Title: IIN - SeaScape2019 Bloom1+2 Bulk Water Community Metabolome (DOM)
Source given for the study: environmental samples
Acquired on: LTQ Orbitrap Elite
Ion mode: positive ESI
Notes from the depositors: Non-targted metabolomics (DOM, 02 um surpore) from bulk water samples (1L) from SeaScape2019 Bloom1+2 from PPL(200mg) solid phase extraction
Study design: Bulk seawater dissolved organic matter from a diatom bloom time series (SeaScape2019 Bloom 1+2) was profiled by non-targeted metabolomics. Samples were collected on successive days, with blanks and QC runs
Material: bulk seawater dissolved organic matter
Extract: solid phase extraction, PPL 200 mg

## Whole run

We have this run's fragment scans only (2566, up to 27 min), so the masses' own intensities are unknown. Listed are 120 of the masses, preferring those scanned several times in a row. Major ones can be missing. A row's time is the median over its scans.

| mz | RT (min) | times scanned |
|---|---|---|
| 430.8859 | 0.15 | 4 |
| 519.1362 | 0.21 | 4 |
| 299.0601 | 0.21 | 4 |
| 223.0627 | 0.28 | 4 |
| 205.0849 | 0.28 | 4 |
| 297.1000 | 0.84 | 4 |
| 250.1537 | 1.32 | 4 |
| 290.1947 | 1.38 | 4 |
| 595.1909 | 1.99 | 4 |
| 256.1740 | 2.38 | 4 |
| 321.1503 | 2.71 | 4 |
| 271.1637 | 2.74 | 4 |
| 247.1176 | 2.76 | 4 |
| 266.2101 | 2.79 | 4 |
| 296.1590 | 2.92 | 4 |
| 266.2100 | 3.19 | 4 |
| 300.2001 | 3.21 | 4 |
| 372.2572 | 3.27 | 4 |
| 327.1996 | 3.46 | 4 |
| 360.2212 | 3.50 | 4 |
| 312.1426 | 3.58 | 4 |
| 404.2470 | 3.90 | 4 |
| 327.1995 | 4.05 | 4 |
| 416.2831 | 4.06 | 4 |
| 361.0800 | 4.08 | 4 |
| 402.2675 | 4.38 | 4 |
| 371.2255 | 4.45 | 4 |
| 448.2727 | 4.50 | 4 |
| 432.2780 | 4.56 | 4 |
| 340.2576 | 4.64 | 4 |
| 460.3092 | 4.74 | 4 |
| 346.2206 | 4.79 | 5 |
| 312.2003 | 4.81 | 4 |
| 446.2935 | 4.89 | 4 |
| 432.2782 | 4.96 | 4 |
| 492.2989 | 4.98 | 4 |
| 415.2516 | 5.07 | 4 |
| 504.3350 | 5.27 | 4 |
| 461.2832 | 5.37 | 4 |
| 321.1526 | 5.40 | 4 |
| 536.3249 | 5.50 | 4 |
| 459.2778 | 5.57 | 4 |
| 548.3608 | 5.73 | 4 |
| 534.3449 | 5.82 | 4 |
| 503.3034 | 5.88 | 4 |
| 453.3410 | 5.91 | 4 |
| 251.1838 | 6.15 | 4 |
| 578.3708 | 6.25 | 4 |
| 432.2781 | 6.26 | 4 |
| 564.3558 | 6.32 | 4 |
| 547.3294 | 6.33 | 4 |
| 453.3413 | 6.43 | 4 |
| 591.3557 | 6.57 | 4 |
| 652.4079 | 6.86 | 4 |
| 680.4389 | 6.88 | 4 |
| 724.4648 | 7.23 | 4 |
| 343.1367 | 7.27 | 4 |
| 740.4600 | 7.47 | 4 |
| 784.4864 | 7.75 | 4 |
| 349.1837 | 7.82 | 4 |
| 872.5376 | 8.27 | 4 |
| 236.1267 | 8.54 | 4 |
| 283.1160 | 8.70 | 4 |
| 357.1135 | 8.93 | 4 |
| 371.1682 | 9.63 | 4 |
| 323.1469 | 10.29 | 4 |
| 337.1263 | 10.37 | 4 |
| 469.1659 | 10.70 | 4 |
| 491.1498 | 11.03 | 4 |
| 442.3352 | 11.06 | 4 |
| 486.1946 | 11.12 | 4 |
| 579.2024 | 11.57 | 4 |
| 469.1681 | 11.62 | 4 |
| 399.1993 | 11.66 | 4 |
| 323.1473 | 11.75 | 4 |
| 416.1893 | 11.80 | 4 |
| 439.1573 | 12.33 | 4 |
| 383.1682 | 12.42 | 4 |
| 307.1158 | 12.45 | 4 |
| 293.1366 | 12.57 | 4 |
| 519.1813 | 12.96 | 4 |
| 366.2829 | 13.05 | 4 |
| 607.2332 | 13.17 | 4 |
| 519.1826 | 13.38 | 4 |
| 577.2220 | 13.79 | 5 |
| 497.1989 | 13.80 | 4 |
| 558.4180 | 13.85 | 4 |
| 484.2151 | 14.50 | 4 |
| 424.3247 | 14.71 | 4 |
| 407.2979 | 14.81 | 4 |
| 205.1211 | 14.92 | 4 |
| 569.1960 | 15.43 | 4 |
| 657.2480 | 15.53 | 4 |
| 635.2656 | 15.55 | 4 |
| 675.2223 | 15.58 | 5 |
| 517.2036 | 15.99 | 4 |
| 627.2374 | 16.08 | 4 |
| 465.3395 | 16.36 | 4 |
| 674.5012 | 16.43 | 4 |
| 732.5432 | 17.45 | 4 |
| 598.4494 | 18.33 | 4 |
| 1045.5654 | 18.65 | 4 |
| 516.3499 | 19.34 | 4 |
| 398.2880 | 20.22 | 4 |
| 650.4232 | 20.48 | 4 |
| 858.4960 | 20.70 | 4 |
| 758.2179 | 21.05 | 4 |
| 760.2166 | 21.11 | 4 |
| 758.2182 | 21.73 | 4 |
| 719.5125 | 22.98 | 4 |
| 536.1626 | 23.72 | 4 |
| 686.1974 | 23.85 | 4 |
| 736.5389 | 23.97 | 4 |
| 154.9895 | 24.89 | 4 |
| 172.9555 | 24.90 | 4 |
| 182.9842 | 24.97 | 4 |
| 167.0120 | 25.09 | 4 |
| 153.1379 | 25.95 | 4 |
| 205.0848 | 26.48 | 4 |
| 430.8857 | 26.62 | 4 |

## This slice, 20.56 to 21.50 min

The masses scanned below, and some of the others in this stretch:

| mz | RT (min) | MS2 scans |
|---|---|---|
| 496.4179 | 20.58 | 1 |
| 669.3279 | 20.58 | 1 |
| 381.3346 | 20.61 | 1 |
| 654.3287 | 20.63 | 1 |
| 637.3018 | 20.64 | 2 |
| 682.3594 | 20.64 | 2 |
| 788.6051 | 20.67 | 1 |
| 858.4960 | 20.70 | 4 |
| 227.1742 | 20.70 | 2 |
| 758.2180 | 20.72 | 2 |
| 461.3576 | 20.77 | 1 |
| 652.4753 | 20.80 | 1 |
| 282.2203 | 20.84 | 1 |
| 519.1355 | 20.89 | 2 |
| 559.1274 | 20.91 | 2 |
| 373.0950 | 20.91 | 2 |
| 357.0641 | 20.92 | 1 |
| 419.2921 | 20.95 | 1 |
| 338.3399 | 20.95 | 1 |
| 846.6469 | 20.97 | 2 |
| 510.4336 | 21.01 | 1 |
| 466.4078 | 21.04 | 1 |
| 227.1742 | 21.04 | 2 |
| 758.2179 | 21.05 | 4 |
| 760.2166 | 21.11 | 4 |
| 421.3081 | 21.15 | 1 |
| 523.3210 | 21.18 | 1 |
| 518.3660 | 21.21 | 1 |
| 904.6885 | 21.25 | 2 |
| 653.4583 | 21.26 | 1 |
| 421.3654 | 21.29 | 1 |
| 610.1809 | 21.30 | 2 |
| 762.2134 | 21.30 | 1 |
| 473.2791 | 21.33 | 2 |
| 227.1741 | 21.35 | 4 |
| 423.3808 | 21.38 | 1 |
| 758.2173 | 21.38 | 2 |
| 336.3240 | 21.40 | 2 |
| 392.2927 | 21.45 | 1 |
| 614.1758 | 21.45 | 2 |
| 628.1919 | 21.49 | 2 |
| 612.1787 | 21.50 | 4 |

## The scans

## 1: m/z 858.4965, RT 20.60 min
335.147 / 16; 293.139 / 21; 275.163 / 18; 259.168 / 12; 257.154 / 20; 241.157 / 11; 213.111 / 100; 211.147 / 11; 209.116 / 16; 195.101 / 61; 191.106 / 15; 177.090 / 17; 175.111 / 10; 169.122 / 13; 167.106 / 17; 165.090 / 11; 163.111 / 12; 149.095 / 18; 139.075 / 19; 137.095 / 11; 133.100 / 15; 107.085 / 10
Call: The ion is C47H72NO13+. Confidence 0.97.
Peak formulas, by exact mass: 107.085: C8H11+; 133.100: C10H13+; 137.095: C9H13O+; 139.075: C8H11O2+; 149.095: C10H13O+; 163.111: C11H15O+; 165.090: C10H13O2+; 167.106: C10H15O2+; 169.122: C10H17O2+; 175.111: C12H15O+; 177.090: C11H13O2+; 191.106: C12H15O2+; 195.101: C11H15O3+; 209.116: C12H17O3+; 211.147: C16H19+; 213.111: C11H17O4+; 241.157: C17H21O+; 259.168: C17H23O2+; 275.163: C17H23O3+; 293.139: C19H19NO2+•; 335.147: C18H23O6+

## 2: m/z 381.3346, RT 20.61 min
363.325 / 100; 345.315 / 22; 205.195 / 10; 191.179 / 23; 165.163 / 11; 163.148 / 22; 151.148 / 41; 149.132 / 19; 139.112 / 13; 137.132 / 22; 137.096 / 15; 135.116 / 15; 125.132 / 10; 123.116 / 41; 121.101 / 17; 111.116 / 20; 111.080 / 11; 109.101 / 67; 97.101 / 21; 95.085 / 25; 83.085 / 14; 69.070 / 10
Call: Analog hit: FA 22:1 | [M+H]+ | delta +42.0106 | +C2H2O. So [M+H]+ of C24H44O3. The link is tentative.
Peak formulas, by exact mass: 69.070: C5H9+; 83.085: C6H11+; 95.085: C7H11+; 97.101: C7H13+; 109.101: C8H13+; 111.080: C7H11O+; 111.116: C8H15+; 121.101: C9H13+; 123.116: C9H15+; 125.132: C9H17+; 135.116: C10H15+; 137.096: C9H13O+; 137.132: C10H17+; 139.112: C9H15O+; 149.132: C11H17+; 151.148: C11H19+; 163.148: C12H19+; 165.163: C12H21+; 191.179: C14H23+ (loss of C10H22O3); 205.195: C15H25+ (loss of C9H20O3); 345.315: C24H41O+ (loss of 2 H2O); 363.325: C24H43O2+ (loss of H2O)

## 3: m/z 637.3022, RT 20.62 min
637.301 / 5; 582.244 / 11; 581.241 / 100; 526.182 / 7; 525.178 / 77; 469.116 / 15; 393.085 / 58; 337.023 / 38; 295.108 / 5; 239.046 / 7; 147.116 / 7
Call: Best ion formula, uncertain: C33H51O8P2+. Confidence 0.58.
Ranked candidates for C33H50O8P2 [M+H]+: CC(C)(C)c1ccc(OP2(=O)OCC3(CO2)COP(=O)(Oc2ccc(C(C)(C)C)cc2C(C)(C)C)OC3)c(C(C)(C)C)c1 (47%); something else (53%)
Peak formulas, by exact mass: 147.116: C11H15+; 239.046: C11H12O4P+; 295.108: C15H20O4P+; 337.023: C11H15O8P2+; 393.085: C15H23O8P2+; 469.116: C21H27O8P2+ (loss of C12H24); 525.178: C25H35O8P2+ (loss of C8H16); 581.241: C29H43O8P2+ (loss of C4H8); 637.301: C33H51O8P2+ precursor

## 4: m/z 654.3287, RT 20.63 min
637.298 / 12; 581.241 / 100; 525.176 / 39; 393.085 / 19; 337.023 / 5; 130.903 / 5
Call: Tentatively CC(C)(C)c1ccc(OP2(=O)OCC3(CO2)COP(=O)(Oc2ccc(C(C)(C)C)cc2C(C)(C)C)OC3)c(C(C)(C)C)c1 (C33H50O8P2, [M+NH4]+). This scan alone may not settle the call. Confidence 0.66.
Ranked candidates for C33H50O8P2 [M+NH4]+: CC(C)(C)c1ccc(OP2(=O)OCC3(CO2)COP(=O)(Oc2ccc(C(C)(C)C)cc2C(C)(C)C)OC3)c(C(C)(C)C)c1 (66%); something else (34%)
Peak formulas, by exact mass: 337.023: C11H15O8P2+; 393.085: C15H23O8P2+; 581.241: C29H43O8P2+ (loss of C4H11N)

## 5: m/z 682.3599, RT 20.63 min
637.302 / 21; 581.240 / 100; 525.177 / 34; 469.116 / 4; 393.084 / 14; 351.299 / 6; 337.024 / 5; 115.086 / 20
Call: Precursor loses C2H7N to 637.302. Small ions: 115.086 C5H11N2O+.

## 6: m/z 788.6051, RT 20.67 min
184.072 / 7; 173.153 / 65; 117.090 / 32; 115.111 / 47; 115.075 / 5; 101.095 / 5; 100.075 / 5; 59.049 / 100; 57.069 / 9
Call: Ion C40H86NO13+, likely [M+NH4]+ of C40H82O13; structure open. Confidence 0.85. Class: Organooxygen compounds.
Ranked candidates for C40H82O13 [M+NH4]+: CCCCOCC(C)OCC(C)OCC(C)OCC(C)OCC(C)OCC(C)OCC(C)OCC(C)OCC(C)OCC(C)OCC(C)OCC(C)O (40%); CCCCOC(C)COC(C)COC(C)COC(C)COC(C)COC(C)COC(C)COC(C)COC(C)COC(C)COC(C)COC(C)CO (26%); something else (34%)
Peak formulas, by exact mass: 57.069: C4H9+; 59.049: C3H7O+; 101.095: C6H13O+; 115.075: C6H11O2+; 115.111: C7H15O+; 117.090: C6H13O2+; 173.153: C10H21O2+

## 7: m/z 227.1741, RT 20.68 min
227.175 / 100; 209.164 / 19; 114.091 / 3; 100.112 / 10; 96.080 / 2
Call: Ion C12H23N2O2+, likely [M+H]+ of C12H22N2O2; structure open. Confidence 0.93.
Ranked candidates for C12H22N2O2 [M+H]+: 1,8-diazacyclotetradeca-7,14-diene-7,14-diol, OC1=NCCCCCC(O)=NCCCCC1 (41%); 1,8-diazacyclotetradecane-2,7-dione, O=C1CCCCC(=O)NCCCCCCN1 (11%); 6-(3,4,5,6-tetrahydro-2H-azepin-7-ylamino)hexanoic acid, O=C(O)CCCCCNC1=NCCCCC1 (6%); something else (42%)
Peak formulas, by exact mass: 96.080: C6H10N+ (loss of C6H13NO2); 100.112: C6H14N+ (loss of C6H9NO2); 114.091: C6H12NO+ (loss of C6H11NO); 209.164: C12H21N2O+ (loss of H2O); 227.175: C12H23N2O2+ precursor

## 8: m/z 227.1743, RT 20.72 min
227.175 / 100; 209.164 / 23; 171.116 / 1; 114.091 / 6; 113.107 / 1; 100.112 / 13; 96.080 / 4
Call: The ion is C12H23N2O2+. Confidence 0.99.
Peak formulas, by exact mass: 96.080: C6H10N+ (loss of C6H13NO2); 100.112: C6H14N+ (loss of C6H9NO2); 113.107: C6H13N2+ (loss of C6H10O2); 114.091: C6H12NO+ (loss of C6H11NO); 209.164: C12H21N2O+ (loss of H2O); 227.175: C12H23N2O2+ precursor

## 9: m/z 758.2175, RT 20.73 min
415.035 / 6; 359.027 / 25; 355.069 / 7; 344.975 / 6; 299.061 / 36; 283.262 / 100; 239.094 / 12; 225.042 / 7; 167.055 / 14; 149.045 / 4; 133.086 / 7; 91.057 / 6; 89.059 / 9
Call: Likely siloxane background ion. This scan alone may not settle the call. Confidence 0.93.

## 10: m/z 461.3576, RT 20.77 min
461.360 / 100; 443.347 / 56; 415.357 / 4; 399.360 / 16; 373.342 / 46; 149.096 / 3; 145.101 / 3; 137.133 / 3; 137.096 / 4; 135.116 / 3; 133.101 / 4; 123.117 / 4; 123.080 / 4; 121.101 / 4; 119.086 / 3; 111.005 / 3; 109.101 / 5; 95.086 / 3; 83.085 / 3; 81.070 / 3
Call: Best ion formula, uncertain: C27H50NaO4+. Confidence 0.58.
Peak formulas, by exact mass: 81.070: C6H9+; 83.085: C6H11+; 95.086: C7H11+; 109.101: C8H13+; 111.005: C3H4NaO3+; 119.086: C9H11+; 121.101: C9H13+; 123.080: C8H11O+; 123.117: C9H15+; 133.101: C10H13+; 135.116: C10H15+; 137.096: C9H13O+; 145.101: C11H13+; 149.096: C10H13O+; 373.342: C24H46NaO+ (loss of C3H4O3); 443.347: C27H48NaO3+ (loss of H2O); 461.360: C27H50NaO4+ precursor

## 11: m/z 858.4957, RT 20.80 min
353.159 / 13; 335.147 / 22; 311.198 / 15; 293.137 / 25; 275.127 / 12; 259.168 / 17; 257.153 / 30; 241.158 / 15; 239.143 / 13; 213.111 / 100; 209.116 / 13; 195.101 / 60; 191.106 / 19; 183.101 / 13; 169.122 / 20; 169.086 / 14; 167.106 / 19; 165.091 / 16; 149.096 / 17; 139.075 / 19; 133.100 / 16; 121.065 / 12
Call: The ion is C47H72NO13+. Confidence 0.97.
Peak formulas, by exact mass: 121.065: C8H9O+; 133.100: C10H13+; 139.075: C8H11O2+; 149.096: C10H13O+; 165.091: C10H13O2+; 167.106: C10H15O2+; 169.086: C9H13O3+; 169.122: C10H17O2+; 183.101: C10H15O3+; 191.106: C12H15O2+; 195.101: C11H15O3+; 209.116: C12H17O3+; 213.111: C11H17O4+; 239.143: C17H19O+; 241.158: C17H21O+; 257.153: C17H21O2+; 259.168: C17H23O2+; 275.127: C16H19O4+; 293.137: C16H21O5+; 335.147: C18H23O6+; 353.159: C18H25O7+

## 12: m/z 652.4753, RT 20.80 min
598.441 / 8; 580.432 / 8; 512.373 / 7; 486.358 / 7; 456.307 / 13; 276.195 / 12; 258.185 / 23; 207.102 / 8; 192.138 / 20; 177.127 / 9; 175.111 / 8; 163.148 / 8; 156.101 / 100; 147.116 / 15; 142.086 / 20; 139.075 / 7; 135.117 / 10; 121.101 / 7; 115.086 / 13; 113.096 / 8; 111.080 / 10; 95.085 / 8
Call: Best ion formula, uncertain: C37H66NO8+. Confidence 0.81.
Peak formulas, by exact mass: 95.085: C7H11+; 111.080: C7H11O+; 113.096: C7H13O+; 121.101: C9H13+; 135.117: C10H15+; 139.075: C8H11O2+; 142.086: C7H12NO2+; 147.116: C11H15+; 156.101: C8H14NO2+; 163.148: C12H19+; 175.111: C12H15O+; 177.127: C12H17O+; 192.138: C12H18NO+; 207.102: C12H15O3+; 258.185: C17H24NO+; 276.195: C17H26NO2+; 456.307: C25H44O7+•; 580.432: C37H58NO4+

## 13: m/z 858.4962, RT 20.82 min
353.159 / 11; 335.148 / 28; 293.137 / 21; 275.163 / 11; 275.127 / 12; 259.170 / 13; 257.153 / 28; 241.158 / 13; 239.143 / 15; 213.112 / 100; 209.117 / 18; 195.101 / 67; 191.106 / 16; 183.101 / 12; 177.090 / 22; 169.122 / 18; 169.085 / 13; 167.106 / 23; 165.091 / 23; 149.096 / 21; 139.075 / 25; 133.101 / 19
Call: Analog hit: pectenotoxin 2 | CC1=CC(C)CC2(C)CCC(O2)C23CCC(C)(CC(O2)C2OC(C)(CC2=O)C(O)C2CCC4(CCCC(O4)C(C)C(=O)OC4CC(C5(O)OCCC(C)C5O)OC4C=C1)O2)O3 | [M+NH4]+ | delta -18.0106 | -H2O. That gives C47H72NO13+. The link is tentative.
Peak formulas, by exact mass: 133.101: C10H13+; 139.075: C8H11O2+; 149.096: C10H13O+; 165.091: C10H13O2+; 167.106: C10H15O2+; 169.122: C10H17O2+; 177.090: C11H13O2+; 183.101: C10H15O3+; 191.106: C12H15O2+; 195.101: C11H15O3+; 213.112: C11H17O4+; 239.143: C17H19O+; 241.158: C17H21O+; 257.153: C17H21O2+; 275.127: C16H19O4+; 275.163: C17H23O3+; 293.137: C16H21O5+; 335.148: C18H23O6+; 353.159: C18H25O7+

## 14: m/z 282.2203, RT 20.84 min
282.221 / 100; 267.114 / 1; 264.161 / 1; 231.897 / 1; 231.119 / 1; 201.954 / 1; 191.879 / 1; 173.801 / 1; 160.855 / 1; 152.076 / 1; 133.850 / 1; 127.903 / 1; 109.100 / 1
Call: Best ion formula, uncertain: C20H28N+. This scan alone may not settle the call.

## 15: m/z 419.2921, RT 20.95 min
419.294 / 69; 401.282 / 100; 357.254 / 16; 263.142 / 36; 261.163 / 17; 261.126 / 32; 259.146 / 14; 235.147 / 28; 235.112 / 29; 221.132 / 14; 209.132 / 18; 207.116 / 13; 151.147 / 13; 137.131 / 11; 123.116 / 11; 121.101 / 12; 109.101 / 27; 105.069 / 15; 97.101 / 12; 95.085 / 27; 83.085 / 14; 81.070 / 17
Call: The ion is C29H39O2+. Confidence 0.91.
Peak formulas, by exact mass: 81.070: C6H9+; 83.085: C6H11+; 95.085: C7H11+; 97.101: C7H13+; 105.069: C8H9+; 109.101: C8H13+; 121.101: C9H13+; 123.116: C9H15+; 137.131: C10H17+; 151.147: C11H19+; 207.116: C16H15+; 209.132: C16H17+; 221.132: C17H17+ (loss of C12H22O2); 235.112: C17H15O+ (loss of C12H24O); 235.147: C18H19+ (loss of C11H20O2); 259.146: C20H19+ (loss of C9H20O2); 261.126: C19H17O+ (loss of C10H22O); 261.163: C20H21+ (loss of C9H18O2); 263.142: C19H19O+ (loss of C10H20O); 401.282: C29H37O+ (loss of H2O); 419.294: C29H39O2+ precursor

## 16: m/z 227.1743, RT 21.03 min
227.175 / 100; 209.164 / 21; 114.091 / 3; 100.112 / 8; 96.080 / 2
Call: Ion C12H23N2O2+, likely [M+H]+ of C12H22N2O2; structure open. Confidence 0.93.
Ranked candidates for C12H22N2O2 [M+H]+: 1,8-diazacyclotetradeca-7,14-diene-7,14-diol, OC1=NCCCCCC(O)=NCCCCC1 (41%); 1,8-diazacyclotetradecane-2,7-dione, O=C1CCCCC(=O)NCCCCCCN1 (11%); 6-(3,4,5,6-tetrahydro-2H-azepin-7-ylamino)hexanoic acid, O=C(O)CCCCCNC1=NCCCCC1 (6%); something else (42%)
Peak formulas, by exact mass: 96.080: C6H10N+ (loss of C6H13NO2); 100.112: C6H14N+ (loss of C6H9NO2); 114.091: C6H12NO+ (loss of C6H11NO); 209.164: C12H21N2O+ (loss of H2O); 227.175: C12H23N2O2+ precursor

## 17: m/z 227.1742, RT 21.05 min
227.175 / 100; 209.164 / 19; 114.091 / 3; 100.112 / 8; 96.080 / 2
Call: Ion C12H23N2O2+, likely [M+H]+ of C12H22N2O2; structure open. Confidence 0.93.
Ranked candidates for C12H22N2O2 [M+H]+: 1,8-diazacyclotetradeca-7,14-diene-7,14-diol, OC1=NCCCCCC(O)=NCCCCC1 (41%); 1,8-diazacyclotetradecane-2,7-dione, O=C1CCCCC(=O)NCCCCCCN1 (11%); 6-(3,4,5,6-tetrahydro-2H-azepin-7-ylamino)hexanoic acid, O=C(O)CCCCCNC1=NCCCCC1 (6%); something else (42%)
Peak formulas, by exact mass: 96.080: C6H10N+ (loss of C6H13NO2); 100.112: C6H14N+ (loss of C6H9NO2); 114.091: C6H12NO+ (loss of C6H11NO); 209.164: C12H21N2O+ (loss of H2O); 227.175: C12H23N2O2+ precursor

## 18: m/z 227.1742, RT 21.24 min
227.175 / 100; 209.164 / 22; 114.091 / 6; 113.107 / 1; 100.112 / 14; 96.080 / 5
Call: The ion is C12H23N2O2+. Confidence 0.99.
Peak formulas, by exact mass: 96.080: C6H10N+ (loss of C6H13NO2); 100.112: C6H14N+ (loss of C6H9NO2); 113.107: C6H13N2+ (loss of C6H10O2); 114.091: C6H12NO+ (loss of C6H11NO); 209.164: C12H21N2O+ (loss of H2O); 227.175: C12H23N2O2+ precursor

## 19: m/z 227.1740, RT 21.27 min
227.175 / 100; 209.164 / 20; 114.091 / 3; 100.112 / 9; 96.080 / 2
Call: The ion is C12H23N2O2+. Confidence 0.99.
Peak formulas, by exact mass: 96.080: C6H10N+ (loss of C6H13NO2); 100.112: C6H14N+ (loss of C6H9NO2); 114.091: C6H12NO+ (loss of C6H11NO); 209.164: C12H21N2O+ (loss of H2O); 227.175: C12H23N2O2+ precursor

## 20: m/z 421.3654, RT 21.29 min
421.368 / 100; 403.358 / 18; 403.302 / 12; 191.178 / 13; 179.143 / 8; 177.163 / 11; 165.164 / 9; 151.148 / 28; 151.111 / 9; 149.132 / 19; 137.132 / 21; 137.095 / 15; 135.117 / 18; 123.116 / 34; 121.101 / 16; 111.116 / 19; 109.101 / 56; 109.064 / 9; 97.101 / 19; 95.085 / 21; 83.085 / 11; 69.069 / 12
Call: The ion is C27H49O3+. Confidence 0.95.
Peak formulas, by exact mass: 69.069: C5H9+; 83.085: C6H11+; 95.085: C7H11+; 97.101: C7H13+; 109.064: C7H9O+; 109.101: C8H13+; 111.116: C8H15+; 121.101: C9H13+; 123.116: C9H15+; 135.117: C10H15+; 137.095: C9H13O+; 137.132: C10H17+; 149.132: C11H17+; 151.111: C10H15O+; 151.148: C11H19+; 165.164: C12H21+; 177.163: C13H21+; 179.143: C12H19O+; 191.178: C14H23+; 421.368: C27H49O3+ precursor

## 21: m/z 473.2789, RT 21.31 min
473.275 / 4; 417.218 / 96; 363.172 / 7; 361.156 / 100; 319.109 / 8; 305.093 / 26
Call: Ion C28H42O4P+, likely [M+H]+ of C28H41O4P; structure open. Confidence 0.92. Class: Organic phosphoric acids and derivatives.
Ranked candidates for C28H41O4P [M+H]+: CC(C)(C)c1cc2c(c(C(C)(C)C)c1)OP(=O)(O)Oc1c-2cc(C(C)(C)C)cc1C(C)(C)C (49%); CCCc1cc2c(c(C(C)(C)C)c1)OP(=O)(O)Oc1c(cc(CCC)cc1C(C)(C)C)CC2 (3%); something else (48%)
Peak formulas, by exact mass: 305.093: C16H18O4P+ (loss of C12H24); 319.109: C17H20O4P+ (loss of C11H22); 361.156: C20H26O4P+ (loss of C8H16); 363.172: C20H28O4P+ (loss of C8H14); 417.218: C24H34O4P+ (loss of C4H8); 473.275: C28H42O4P+ precursor

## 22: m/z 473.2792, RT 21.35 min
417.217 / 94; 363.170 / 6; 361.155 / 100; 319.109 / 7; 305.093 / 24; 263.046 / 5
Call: Ion C28H42O4P+, likely [M+H]+ of C28H41O4P; structure open. Confidence 0.91. Class: Organic phosphoric acids and derivatives.
Ranked candidates for C28H41O4P [M+H]+: CC(C)(C)c1cc2c(c(C(C)(C)C)c1)OP(=O)(O)Oc1c-2cc(C(C)(C)C)cc1C(C)(C)C (49%); CCCc1cc2c(c(C(C)(C)C)c1)OP(=O)(O)Oc1c(cc(CCC)cc1C(C)(C)C)CC2 (3%); something else (48%)
Peak formulas, by exact mass: 263.046: C13H12O4P+; 305.093: C16H18O4P+ (loss of C12H24); 319.109: C17H20O4P+ (loss of C11H22); 361.155: C20H26O4P+ (loss of C8H16); 363.170: C20H28O4P+ (loss of C8H14); 417.217: C24H34O4P+ (loss of C4H8)

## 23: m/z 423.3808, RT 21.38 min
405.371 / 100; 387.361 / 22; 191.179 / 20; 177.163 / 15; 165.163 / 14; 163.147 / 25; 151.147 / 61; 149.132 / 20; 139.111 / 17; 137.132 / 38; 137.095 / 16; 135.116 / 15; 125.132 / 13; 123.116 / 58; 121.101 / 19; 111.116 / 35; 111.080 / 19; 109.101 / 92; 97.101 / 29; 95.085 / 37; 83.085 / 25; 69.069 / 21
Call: The ion is C27H51O3+. Confidence 0.93.
Peak formulas, by exact mass: 69.069: C5H9+; 83.085: C6H11+; 95.085: C7H11+; 97.101: C7H13+; 109.101: C8H13+; 111.080: C7H11O+; 111.116: C8H15+; 121.101: C9H13+; 123.116: C9H15+; 125.132: C9H17+; 135.116: C10H15+; 137.095: C9H13O+; 137.132: C10H17+; 139.111: C9H15O+; 149.132: C11H17+; 151.147: C11H19+; 163.147: C12H19+; 165.163: C12H21+; 177.163: C13H21+; 191.179: C14H23+; 387.361: C27H47O+ (loss of 2 H2O); 405.371: C27H49O2+ (loss of H2O)

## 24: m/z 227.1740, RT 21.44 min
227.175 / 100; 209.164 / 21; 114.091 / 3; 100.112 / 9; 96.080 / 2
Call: The ion is C12H23N2O2+. Confidence 0.99.
Peak formulas, by exact mass: 96.080: C6H10N+ (loss of C6H13NO2); 100.112: C6H14N+ (loss of C6H9NO2); 114.091: C6H12NO+ (loss of C6H11NO); 209.164: C12H21N2O+ (loss of H2O); 227.175: C12H23N2O2+ precursor

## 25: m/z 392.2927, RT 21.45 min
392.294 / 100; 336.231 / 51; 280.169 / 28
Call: Ion C27H38NO+, likely [M+H]+ of C27H37NO; structure open. Confidence 0.81.
Peak formulas, by exact mass: 280.169: C19H22NO+ (loss of C8H16); 336.231: C23H30NO+ (loss of C4H8); 392.294: C27H38NO+ precursor

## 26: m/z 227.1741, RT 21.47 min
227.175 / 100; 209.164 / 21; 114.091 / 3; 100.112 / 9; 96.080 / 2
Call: The ion is C12H23N2O2+. Confidence 0.99.
Peak formulas, by exact mass: 96.080: C6H10N+ (loss of C6H13NO2); 100.112: C6H14N+ (loss of C6H9NO2); 114.091: C6H12NO+ (loss of C6H11NO); 209.164: C12H21N2O+ (loss of H2O); 227.175: C12H23N2O2+ precursor

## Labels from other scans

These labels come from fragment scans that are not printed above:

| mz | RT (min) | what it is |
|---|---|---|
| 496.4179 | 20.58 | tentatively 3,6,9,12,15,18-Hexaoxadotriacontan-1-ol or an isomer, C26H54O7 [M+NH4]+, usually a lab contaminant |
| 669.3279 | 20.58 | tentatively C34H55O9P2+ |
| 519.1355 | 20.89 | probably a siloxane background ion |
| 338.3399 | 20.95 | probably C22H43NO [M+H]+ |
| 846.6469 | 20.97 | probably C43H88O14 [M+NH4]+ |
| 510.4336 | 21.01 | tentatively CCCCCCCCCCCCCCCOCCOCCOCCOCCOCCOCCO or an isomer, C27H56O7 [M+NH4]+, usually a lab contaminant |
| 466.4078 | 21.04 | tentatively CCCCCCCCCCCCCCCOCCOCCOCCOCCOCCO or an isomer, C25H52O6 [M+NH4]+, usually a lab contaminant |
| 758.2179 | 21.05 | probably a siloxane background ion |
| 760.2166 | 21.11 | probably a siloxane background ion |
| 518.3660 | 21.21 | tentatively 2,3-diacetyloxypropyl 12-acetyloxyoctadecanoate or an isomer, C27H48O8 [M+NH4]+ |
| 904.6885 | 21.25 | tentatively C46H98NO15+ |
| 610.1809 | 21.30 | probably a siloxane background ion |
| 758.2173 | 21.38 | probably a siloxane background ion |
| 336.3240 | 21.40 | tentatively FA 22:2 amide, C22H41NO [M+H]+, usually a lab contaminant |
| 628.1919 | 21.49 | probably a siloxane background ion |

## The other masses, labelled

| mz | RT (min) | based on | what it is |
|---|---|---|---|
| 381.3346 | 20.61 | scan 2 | probably C24H44O3 [M+H]+ |
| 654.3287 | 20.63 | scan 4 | tentatively CC(C)(C)c1ccc(OP2(=O)OCC3(CO2)COP(=O)(Oc2ccc(C(C)(C)C)cc2C(C)(C)C)OC3)c(C(C)(C)C)c1, C33H50O8P2 [M+NH4]+, usually a lab contaminant |
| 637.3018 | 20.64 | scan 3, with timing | probably [M+H]+ of the molecule that gives 654.3287 (C33H50O8P2), usually a lab contaminant |
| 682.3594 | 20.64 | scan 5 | unknown |
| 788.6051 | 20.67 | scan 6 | probably C40H82O13 [M+NH4]+ |
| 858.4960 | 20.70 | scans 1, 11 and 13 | C47H72NO13+ |
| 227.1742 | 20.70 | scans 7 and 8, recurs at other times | probably C12H22N2O2 [M+H]+ (perhaps background, or a peak's tail) |
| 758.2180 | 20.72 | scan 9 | probably a siloxane background ion |
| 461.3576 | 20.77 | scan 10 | tentatively C27H50NaO4+ |
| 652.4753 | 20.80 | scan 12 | tentatively C37H66NO8+ |
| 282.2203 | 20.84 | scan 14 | tentatively C20H28N+ |
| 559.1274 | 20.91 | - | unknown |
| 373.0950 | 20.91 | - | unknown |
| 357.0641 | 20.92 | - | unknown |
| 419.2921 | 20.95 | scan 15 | C29H39O2+ |
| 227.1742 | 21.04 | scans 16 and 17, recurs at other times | probably C12H22N2O2 [M+H]+ (perhaps background, or a peak's tail) |
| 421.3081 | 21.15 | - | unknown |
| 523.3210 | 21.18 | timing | probably [M+Na]+ of the molecule that gives 518.3660 (C27H48O8) |
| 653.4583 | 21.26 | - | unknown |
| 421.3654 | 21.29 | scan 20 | C27H49O3+ |
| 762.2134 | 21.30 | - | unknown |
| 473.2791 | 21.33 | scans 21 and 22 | probably C28H41O4P [M+H]+ |
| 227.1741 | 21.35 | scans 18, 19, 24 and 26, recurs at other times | C12H23N2O2+ (perhaps background, or a peak's tail) |
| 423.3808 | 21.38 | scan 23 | C27H51O3+ |
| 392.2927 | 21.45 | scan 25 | probably C27H37NO [M+H]+ |
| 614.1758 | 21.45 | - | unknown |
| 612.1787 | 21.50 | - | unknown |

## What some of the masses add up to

- At 20.63 min, 2 masses probably come from one molecule, tentatively CC(C)(C)c1ccc(OP2(=O)OCC3(CO2)COP(=O)(Oc2ccc(C(C)(C)C)cc2C(C)(C)C)OC3)c(C(C)(C)C)c1 (C33H50O8P2), usually a lab contaminant: 654.3287 [M+NH4]+ and 637.3018 [M+H]+.
- At 21.21 min, 2 masses probably come from one molecule, tentatively 2,3-diacetyloxypropyl 12-acetyloxyoctadecanoate or an isomer (C27H48O8): 518.3660 [M+NH4]+ and 523.3210 [M+Na]+.